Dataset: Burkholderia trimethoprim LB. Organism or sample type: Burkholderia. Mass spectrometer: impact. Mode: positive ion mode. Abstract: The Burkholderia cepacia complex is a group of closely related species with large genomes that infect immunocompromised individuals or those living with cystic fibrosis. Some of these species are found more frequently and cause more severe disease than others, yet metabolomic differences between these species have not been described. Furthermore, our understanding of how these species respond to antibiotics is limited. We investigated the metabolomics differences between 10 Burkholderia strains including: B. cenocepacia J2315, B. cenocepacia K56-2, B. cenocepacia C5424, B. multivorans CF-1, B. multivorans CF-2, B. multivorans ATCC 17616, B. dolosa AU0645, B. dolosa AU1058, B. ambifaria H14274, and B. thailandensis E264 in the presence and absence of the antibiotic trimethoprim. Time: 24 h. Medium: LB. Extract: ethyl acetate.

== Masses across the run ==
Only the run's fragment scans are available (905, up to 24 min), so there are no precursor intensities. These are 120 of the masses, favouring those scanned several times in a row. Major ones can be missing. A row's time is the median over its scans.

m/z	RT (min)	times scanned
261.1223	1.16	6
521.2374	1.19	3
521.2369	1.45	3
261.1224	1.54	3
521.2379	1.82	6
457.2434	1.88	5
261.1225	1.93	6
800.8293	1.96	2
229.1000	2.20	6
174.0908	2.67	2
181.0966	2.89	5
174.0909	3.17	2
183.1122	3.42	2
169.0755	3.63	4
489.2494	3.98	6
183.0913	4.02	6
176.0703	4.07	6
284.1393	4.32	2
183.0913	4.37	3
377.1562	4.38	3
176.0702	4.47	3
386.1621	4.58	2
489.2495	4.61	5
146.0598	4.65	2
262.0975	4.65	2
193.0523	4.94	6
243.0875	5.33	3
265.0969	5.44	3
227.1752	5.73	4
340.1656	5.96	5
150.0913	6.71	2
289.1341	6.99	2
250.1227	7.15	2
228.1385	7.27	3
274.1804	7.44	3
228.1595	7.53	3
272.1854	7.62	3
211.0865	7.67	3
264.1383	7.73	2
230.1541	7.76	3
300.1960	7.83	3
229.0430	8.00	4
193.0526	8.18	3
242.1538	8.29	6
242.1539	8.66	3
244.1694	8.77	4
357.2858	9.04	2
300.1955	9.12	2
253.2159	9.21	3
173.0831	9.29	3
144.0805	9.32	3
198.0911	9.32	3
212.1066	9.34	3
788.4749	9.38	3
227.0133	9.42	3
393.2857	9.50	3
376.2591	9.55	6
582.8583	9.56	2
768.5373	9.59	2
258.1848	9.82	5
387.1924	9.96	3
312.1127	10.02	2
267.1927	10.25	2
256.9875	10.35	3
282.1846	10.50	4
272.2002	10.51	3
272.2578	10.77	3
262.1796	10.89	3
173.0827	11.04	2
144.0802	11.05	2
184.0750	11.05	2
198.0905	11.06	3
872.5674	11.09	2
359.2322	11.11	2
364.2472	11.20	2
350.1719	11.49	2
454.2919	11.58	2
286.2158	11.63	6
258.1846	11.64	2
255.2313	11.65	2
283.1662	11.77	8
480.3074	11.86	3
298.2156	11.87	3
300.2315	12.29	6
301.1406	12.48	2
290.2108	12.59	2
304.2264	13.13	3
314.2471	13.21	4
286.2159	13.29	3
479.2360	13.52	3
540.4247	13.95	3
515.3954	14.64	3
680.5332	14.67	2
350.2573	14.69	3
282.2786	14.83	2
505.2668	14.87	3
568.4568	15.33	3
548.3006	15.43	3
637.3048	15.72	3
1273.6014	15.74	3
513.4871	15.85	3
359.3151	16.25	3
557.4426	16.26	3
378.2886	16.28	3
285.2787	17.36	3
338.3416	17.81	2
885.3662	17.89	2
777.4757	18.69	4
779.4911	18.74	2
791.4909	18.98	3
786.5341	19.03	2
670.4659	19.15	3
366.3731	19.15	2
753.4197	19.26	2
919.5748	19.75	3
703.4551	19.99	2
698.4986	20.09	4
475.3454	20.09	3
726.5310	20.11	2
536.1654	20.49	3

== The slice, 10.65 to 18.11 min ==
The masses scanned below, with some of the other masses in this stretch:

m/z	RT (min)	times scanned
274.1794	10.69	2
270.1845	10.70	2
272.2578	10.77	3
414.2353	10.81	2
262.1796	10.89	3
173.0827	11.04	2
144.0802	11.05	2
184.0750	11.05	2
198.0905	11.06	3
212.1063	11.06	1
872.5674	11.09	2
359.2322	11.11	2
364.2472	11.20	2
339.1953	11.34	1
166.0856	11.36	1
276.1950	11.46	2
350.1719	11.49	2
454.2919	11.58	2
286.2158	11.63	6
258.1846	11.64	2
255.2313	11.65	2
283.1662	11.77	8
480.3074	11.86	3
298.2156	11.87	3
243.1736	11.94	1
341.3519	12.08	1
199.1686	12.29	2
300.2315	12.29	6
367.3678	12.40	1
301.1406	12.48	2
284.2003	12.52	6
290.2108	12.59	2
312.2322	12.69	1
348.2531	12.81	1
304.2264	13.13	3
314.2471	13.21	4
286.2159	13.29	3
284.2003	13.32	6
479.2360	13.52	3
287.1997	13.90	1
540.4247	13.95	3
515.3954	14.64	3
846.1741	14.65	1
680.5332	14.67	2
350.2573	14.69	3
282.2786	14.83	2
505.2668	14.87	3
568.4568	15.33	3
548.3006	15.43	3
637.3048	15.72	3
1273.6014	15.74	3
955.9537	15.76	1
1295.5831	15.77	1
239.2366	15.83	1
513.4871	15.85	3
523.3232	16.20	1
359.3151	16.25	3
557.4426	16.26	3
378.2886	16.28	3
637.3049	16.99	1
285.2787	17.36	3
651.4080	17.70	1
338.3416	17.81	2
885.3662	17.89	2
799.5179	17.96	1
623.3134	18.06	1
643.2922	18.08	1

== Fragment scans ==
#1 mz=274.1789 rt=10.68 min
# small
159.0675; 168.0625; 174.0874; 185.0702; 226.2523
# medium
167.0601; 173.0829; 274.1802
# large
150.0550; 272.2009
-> Best ion formula, uncertain: C17H24NO2+.

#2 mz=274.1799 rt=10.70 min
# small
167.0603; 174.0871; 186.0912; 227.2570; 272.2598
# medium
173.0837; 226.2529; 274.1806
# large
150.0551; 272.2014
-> Best ion formula, uncertain: C17H24NO2+. Much of the strong signal is not assigned to this ion.

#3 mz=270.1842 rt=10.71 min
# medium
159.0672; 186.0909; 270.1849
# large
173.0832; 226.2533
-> C18H24NO+; most likely C18H23NO as [M+H]+. No structure assigned. (p = 0.71).
Possible structures for C18H23NO [M+H]+ (probability):
11% 3-methyl-2-[(E)-oct-2-enyl]-1H-quinolin-4-one, CCCCCC=CCc1[nH]c2ccccc2c(=O)c1C
8% CCCCC=CCCc1cc(=O)c2ccccc2n1C (in silico)
81% not listed

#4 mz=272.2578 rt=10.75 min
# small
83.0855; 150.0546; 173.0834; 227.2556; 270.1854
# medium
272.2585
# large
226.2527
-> C16H34NO2+; most likely C16H33NO2 as [M+H]+. No structure assigned. This scan alone may not settle the call. (p = 0.92).
Possible structures for C16H33NO2 [M+H]+ (probability):
45% 2-aminohexadecanoic acid, CCCCCCCCCCCCCCC(N)C(=O)O
55% not listed

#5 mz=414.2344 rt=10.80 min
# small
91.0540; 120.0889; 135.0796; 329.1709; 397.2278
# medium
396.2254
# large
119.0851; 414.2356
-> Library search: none. No formula scored well. By mass alone: 119.0851 C9H11+.

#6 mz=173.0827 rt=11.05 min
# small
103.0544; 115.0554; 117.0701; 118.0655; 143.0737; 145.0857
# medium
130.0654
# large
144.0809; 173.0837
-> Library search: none. No formula scored well. By mass alone: 144.0809 C10H10N+, 130.0654 C9H8N+, 118.0655 C8H8N+, 117.0701 C9H9+. Often a marker: 130.0654 (indole methylene); isomers are possible.

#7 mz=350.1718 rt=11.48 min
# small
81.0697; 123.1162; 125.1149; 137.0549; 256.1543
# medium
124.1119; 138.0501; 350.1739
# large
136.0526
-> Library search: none. No formula scored well. By mass alone: 124.1119 C8H14N+, 123.1162 C9H15+.

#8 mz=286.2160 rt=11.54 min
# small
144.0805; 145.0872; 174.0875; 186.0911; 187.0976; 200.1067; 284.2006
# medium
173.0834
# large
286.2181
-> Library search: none. Tentative formulas, best first: C19H28NO+ 0.78. Top candidate: [M+H]+ of C19H27NO. By mass alone: 144.0805 C10H10N+.

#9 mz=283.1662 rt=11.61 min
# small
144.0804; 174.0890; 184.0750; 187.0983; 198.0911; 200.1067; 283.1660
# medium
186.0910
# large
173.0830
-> Best ion formula, uncertain: C17H24NaO2+. Another ion of the same compound would help confirm this. Much of the strong signal is not assigned to this ion.

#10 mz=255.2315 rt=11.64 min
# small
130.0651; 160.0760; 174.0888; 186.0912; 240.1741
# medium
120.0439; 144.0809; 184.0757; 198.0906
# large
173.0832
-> Best ion formula, uncertain: C16H31O2+. This spectrum alone may not be enough to confirm it. Much of the strong signal is not assigned to this ion.

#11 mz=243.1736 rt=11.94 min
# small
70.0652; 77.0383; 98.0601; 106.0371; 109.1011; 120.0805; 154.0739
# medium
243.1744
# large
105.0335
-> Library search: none. Tentative formulas, best first: C17H23O+ 0.61. By mass alone: 109.1011 C8H13+, 77.0383 C6H5+.

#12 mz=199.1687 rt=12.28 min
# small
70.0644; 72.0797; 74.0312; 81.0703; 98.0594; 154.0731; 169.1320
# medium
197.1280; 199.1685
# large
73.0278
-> Probably FA 12:1, C12H22O2, as [M+H]+. (p = 0.85)

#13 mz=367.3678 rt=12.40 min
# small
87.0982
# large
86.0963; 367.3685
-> Ion formula C23H47N2O+; adduct and structure open. (p = 0.91)

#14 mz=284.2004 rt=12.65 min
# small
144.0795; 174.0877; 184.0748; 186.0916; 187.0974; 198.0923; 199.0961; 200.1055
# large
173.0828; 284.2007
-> [M+H]+ of C19H25NO; best candidate, uncertain: 3-methyl-2-[(E)-non-2-enyl]-1H-quinolin-4-one, CCCCCCC=CCc1[nH]c2ccccc2c(=O)c1C. (p = 0.62).
Possible structures for C19H25NO [M+H]+ (probability):
62% 3-methyl-2-[(E)-non-2-enyl]-1H-quinolin-4-one, CCCCCCC=CCc1[nH]c2ccccc2c(=O)c1C
6% 2-methyl-3-[(Z)-non-2-enyl]-1H-quinolin-4-one, CCCCCCC=CCc1c(C)[nH]c2ccccc2c1=O
32% not listed

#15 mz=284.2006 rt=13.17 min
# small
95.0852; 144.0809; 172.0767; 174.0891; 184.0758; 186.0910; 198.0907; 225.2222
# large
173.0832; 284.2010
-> [M+H]+ of C19H25NO; best candidate, uncertain: 3-methyl-2-[(E)-non-2-enyl]-1H-quinolin-4-one, CCCCCCC=CCc1[nH]c2ccccc2c(=O)c1C. (p = 0.60). Class: Quinolines and derivatives.
Possible structures for C19H25NO [M+H]+ (probability):
60% 3-methyl-2-[(E)-non-2-enyl]-1H-quinolin-4-one, CCCCCCC=CCc1[nH]c2ccccc2c(=O)c1C
6% 2-methyl-3-[(Z)-non-2-enyl]-1H-quinolin-4-one, CCCCCCC=CCc1c(C)[nH]c2ccccc2c1=O
34% not listed

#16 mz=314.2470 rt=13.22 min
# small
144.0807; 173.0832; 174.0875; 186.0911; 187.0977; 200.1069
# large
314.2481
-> Tentatively 3-methyl-2-undecyl-1H-quinolin-4-one, CCCCCCCCCCCc1[nH]c2ccccc2c(=O)c1C or a related isomer (C21H31NO, [M+H]+). (p = 0.60)

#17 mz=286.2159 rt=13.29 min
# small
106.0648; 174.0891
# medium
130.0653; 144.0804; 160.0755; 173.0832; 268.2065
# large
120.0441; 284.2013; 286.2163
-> C19H28NO+; most likely C19H27NO as [M+H]+. No structure assigned. (p = 0.75).
Possible structures for C19H27NO [M+H]+ (probability):
8% CCCCCCCCCC1=Nc2ccccc2C(=O)C1C (in silico)
3% CCCCCCCCCC1=CCC(=O)c2ccccc2N1 (in silico)
3% CCCCCCCCCCC1=Nc2ccccc2C(=O)C1 (in silico)
86% not listed

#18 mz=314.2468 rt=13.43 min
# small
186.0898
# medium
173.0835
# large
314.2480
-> Tentatively 3-methyl-2-undecyl-1H-quinolin-4-one, CCCCCCCCCCCc1[nH]c2ccccc2c(=O)c1C or a related isomer (C21H31NO, [M+H]+). (p = 0.59)

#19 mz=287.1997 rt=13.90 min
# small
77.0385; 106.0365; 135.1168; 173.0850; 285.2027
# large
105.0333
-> Best ion formula, uncertain: C19H27O2+. (p = 0.73)

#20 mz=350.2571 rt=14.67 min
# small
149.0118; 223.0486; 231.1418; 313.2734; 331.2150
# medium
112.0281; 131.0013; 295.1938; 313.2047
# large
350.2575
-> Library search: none. No formula scored well.

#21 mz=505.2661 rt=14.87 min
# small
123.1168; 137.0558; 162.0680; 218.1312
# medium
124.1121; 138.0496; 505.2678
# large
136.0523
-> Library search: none. No formula scored well. By mass alone: 124.1121 C8H14N+, 123.1168 C9H15+.

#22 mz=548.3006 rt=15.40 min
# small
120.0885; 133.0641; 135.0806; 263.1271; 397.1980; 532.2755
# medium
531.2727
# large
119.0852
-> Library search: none. Tentative formulas, best first: C25H46N3O8S+ 0.11. Precursor loses NH3 to 531.2727. By mass alone: 119.0852 C9H11+.

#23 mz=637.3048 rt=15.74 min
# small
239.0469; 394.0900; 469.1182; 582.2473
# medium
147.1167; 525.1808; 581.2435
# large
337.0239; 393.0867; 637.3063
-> Best ion formula, uncertain: C33H51O8P2+. (p = 0.58).
Possible structures for C33H50O8P2 [M+H]+ (probability):
47% CC(C)(C)c1ccc(OP2(=O)OCC3(CO2)COP(=O)(Oc2ccc(C(C)(C)C)cc2C(C)(C)C)OC3)c(C(C)(C)C)c1
53% not listed

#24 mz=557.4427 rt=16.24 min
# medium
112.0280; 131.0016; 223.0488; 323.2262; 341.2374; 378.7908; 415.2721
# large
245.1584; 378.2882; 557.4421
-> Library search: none. No formula scored well.

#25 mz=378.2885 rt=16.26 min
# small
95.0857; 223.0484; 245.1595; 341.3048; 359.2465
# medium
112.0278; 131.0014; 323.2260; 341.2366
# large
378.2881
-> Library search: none. No formula scored well. By mass alone: 95.0857 C7H11+.

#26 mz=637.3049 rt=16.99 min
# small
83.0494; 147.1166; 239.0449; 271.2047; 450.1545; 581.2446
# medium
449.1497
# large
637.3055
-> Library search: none. No formula scored well. Precursor loses C4H8 to 581.2446. By mass alone: 147.1166 C11H15+, 83.0494 C5H7O+.

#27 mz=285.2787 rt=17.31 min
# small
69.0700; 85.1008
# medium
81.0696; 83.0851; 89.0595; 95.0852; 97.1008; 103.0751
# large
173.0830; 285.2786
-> Ion formula C18H37O2+; adduct and structure open. (p = 1.00) Class: Fatty Acyls.

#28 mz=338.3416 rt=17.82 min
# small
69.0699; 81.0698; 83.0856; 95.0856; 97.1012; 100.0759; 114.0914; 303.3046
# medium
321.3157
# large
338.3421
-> C22H44NO+; most likely C22H43NO as [M+H]+. No structure assigned. (p = 0.96)

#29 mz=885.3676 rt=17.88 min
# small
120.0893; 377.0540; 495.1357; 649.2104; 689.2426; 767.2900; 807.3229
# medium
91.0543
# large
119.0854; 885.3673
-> [M+H]+ of C53H58O8P2; best candidate, uncertain: CC(C)(c1ccccc1)c1ccc(OP2(=O)OCC3(CO2)COP(=O)(Oc2ccc(C(C)(C)c4ccccc4)cc2C(C)(C)c2ccccc2)OC3)c(C(C)(C)c2ccccc2)c1. This scan alone may not settle the call. (p = 0.52).
Possible structures for C53H58O8P2 [M+H]+ (probability):
52% CC(C)(c1ccccc1)c1ccc(OP2(=O)OCC3(CO2)COP(=O)(Oc2ccc(C(C)(C)c4ccccc4)cc2C(C)(C)c2ccccc2)OC3)c(C(C)(C)c2ccccc2)c1
48% not listed

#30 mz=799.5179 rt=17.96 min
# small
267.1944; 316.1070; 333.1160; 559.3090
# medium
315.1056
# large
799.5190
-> Best ion formula, uncertain: C41H76NaO13+. (p = 0.60)

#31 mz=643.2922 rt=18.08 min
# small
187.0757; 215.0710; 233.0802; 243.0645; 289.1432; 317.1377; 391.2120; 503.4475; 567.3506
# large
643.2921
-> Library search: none. Tentative formulas, best first: C29H48NaO14+ 0.33; C31H47O14+ 0.11; C38H43O9+ 0.08.

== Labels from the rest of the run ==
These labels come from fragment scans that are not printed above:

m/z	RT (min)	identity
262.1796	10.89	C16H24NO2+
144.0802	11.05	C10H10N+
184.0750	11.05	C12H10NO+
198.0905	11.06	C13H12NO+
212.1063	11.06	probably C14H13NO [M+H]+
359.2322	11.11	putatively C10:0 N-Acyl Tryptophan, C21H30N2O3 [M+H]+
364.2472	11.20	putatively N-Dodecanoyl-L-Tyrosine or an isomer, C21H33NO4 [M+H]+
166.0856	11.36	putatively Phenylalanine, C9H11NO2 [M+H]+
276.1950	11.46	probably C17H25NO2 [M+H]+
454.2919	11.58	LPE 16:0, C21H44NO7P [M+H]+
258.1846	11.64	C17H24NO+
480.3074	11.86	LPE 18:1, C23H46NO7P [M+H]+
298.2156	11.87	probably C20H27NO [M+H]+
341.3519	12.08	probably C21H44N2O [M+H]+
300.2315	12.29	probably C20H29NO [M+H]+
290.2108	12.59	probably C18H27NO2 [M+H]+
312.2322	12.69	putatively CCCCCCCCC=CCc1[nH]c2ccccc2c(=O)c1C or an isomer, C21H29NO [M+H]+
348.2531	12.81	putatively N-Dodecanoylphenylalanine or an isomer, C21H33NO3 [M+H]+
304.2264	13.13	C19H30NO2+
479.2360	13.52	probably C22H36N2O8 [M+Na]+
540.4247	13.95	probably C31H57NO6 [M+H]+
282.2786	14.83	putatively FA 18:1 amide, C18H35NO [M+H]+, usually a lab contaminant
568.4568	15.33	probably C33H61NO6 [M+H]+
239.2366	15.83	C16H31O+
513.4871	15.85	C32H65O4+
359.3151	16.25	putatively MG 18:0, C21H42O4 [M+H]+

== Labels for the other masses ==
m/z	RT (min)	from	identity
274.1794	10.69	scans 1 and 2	tentatively C17H24NO2+
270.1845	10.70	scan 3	probably C18H23NO [M+H]+
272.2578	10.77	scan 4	probably C16H33NO2 [M+H]+
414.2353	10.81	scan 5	no label
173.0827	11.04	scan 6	no label
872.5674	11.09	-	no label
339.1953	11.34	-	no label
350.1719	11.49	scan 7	no label
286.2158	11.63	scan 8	no label
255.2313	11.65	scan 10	tentatively C16H31O2+ (the spectrum may be mixed)
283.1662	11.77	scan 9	tentatively C17H24NaO2+ (the spectrum may be mixed)
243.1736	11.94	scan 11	no label
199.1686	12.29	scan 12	likely FA 12:1, C12H22O2 [M+H]+
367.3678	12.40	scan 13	C23H47N2O+
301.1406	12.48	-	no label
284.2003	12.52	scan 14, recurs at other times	tentatively 3-methyl-2-[(E)-non-2-enyl]-1H-quinolin-4-one, C19H25NO [M+H]+ (perhaps background, or a peak's tail)
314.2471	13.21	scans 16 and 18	tentatively 3-methyl-2-undecyl-1H-quinolin-4-one or an isomer, C21H31NO [M+H]+
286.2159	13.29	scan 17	probably C19H27NO [M+H]+
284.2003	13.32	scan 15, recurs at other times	tentatively 3-methyl-2-[(E)-non-2-enyl]-1H-quinolin-4-one, C19H25NO [M+H]+ (perhaps background, or a peak's tail)
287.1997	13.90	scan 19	tentatively C19H27O2+
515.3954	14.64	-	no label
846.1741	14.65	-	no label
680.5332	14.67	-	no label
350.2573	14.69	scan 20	no label
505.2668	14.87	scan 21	no label
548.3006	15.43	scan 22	no label
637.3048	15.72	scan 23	tentatively C33H51O8P2+
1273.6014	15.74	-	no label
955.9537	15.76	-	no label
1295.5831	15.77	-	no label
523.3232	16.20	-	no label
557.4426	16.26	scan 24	no label
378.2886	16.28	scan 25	no label
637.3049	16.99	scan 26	no label
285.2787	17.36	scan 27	C18H37O2+
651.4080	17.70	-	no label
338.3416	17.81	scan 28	probably C22H43NO [M+H]+
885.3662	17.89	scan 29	tentatively CC(C)(c1ccccc1)c1ccc(OP2(=O)OCC3(CO2)COP(=O)(Oc2ccc(C(C)(C)c4ccccc4)cc2C(C)(C)c2ccccc2)OC3)c(C(C)(C)c2ccccc2)c1, C53H58O8P2 [M+H]+, usually a lab contaminant
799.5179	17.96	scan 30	tentatively C41H76NaO13+
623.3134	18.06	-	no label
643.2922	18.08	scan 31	no label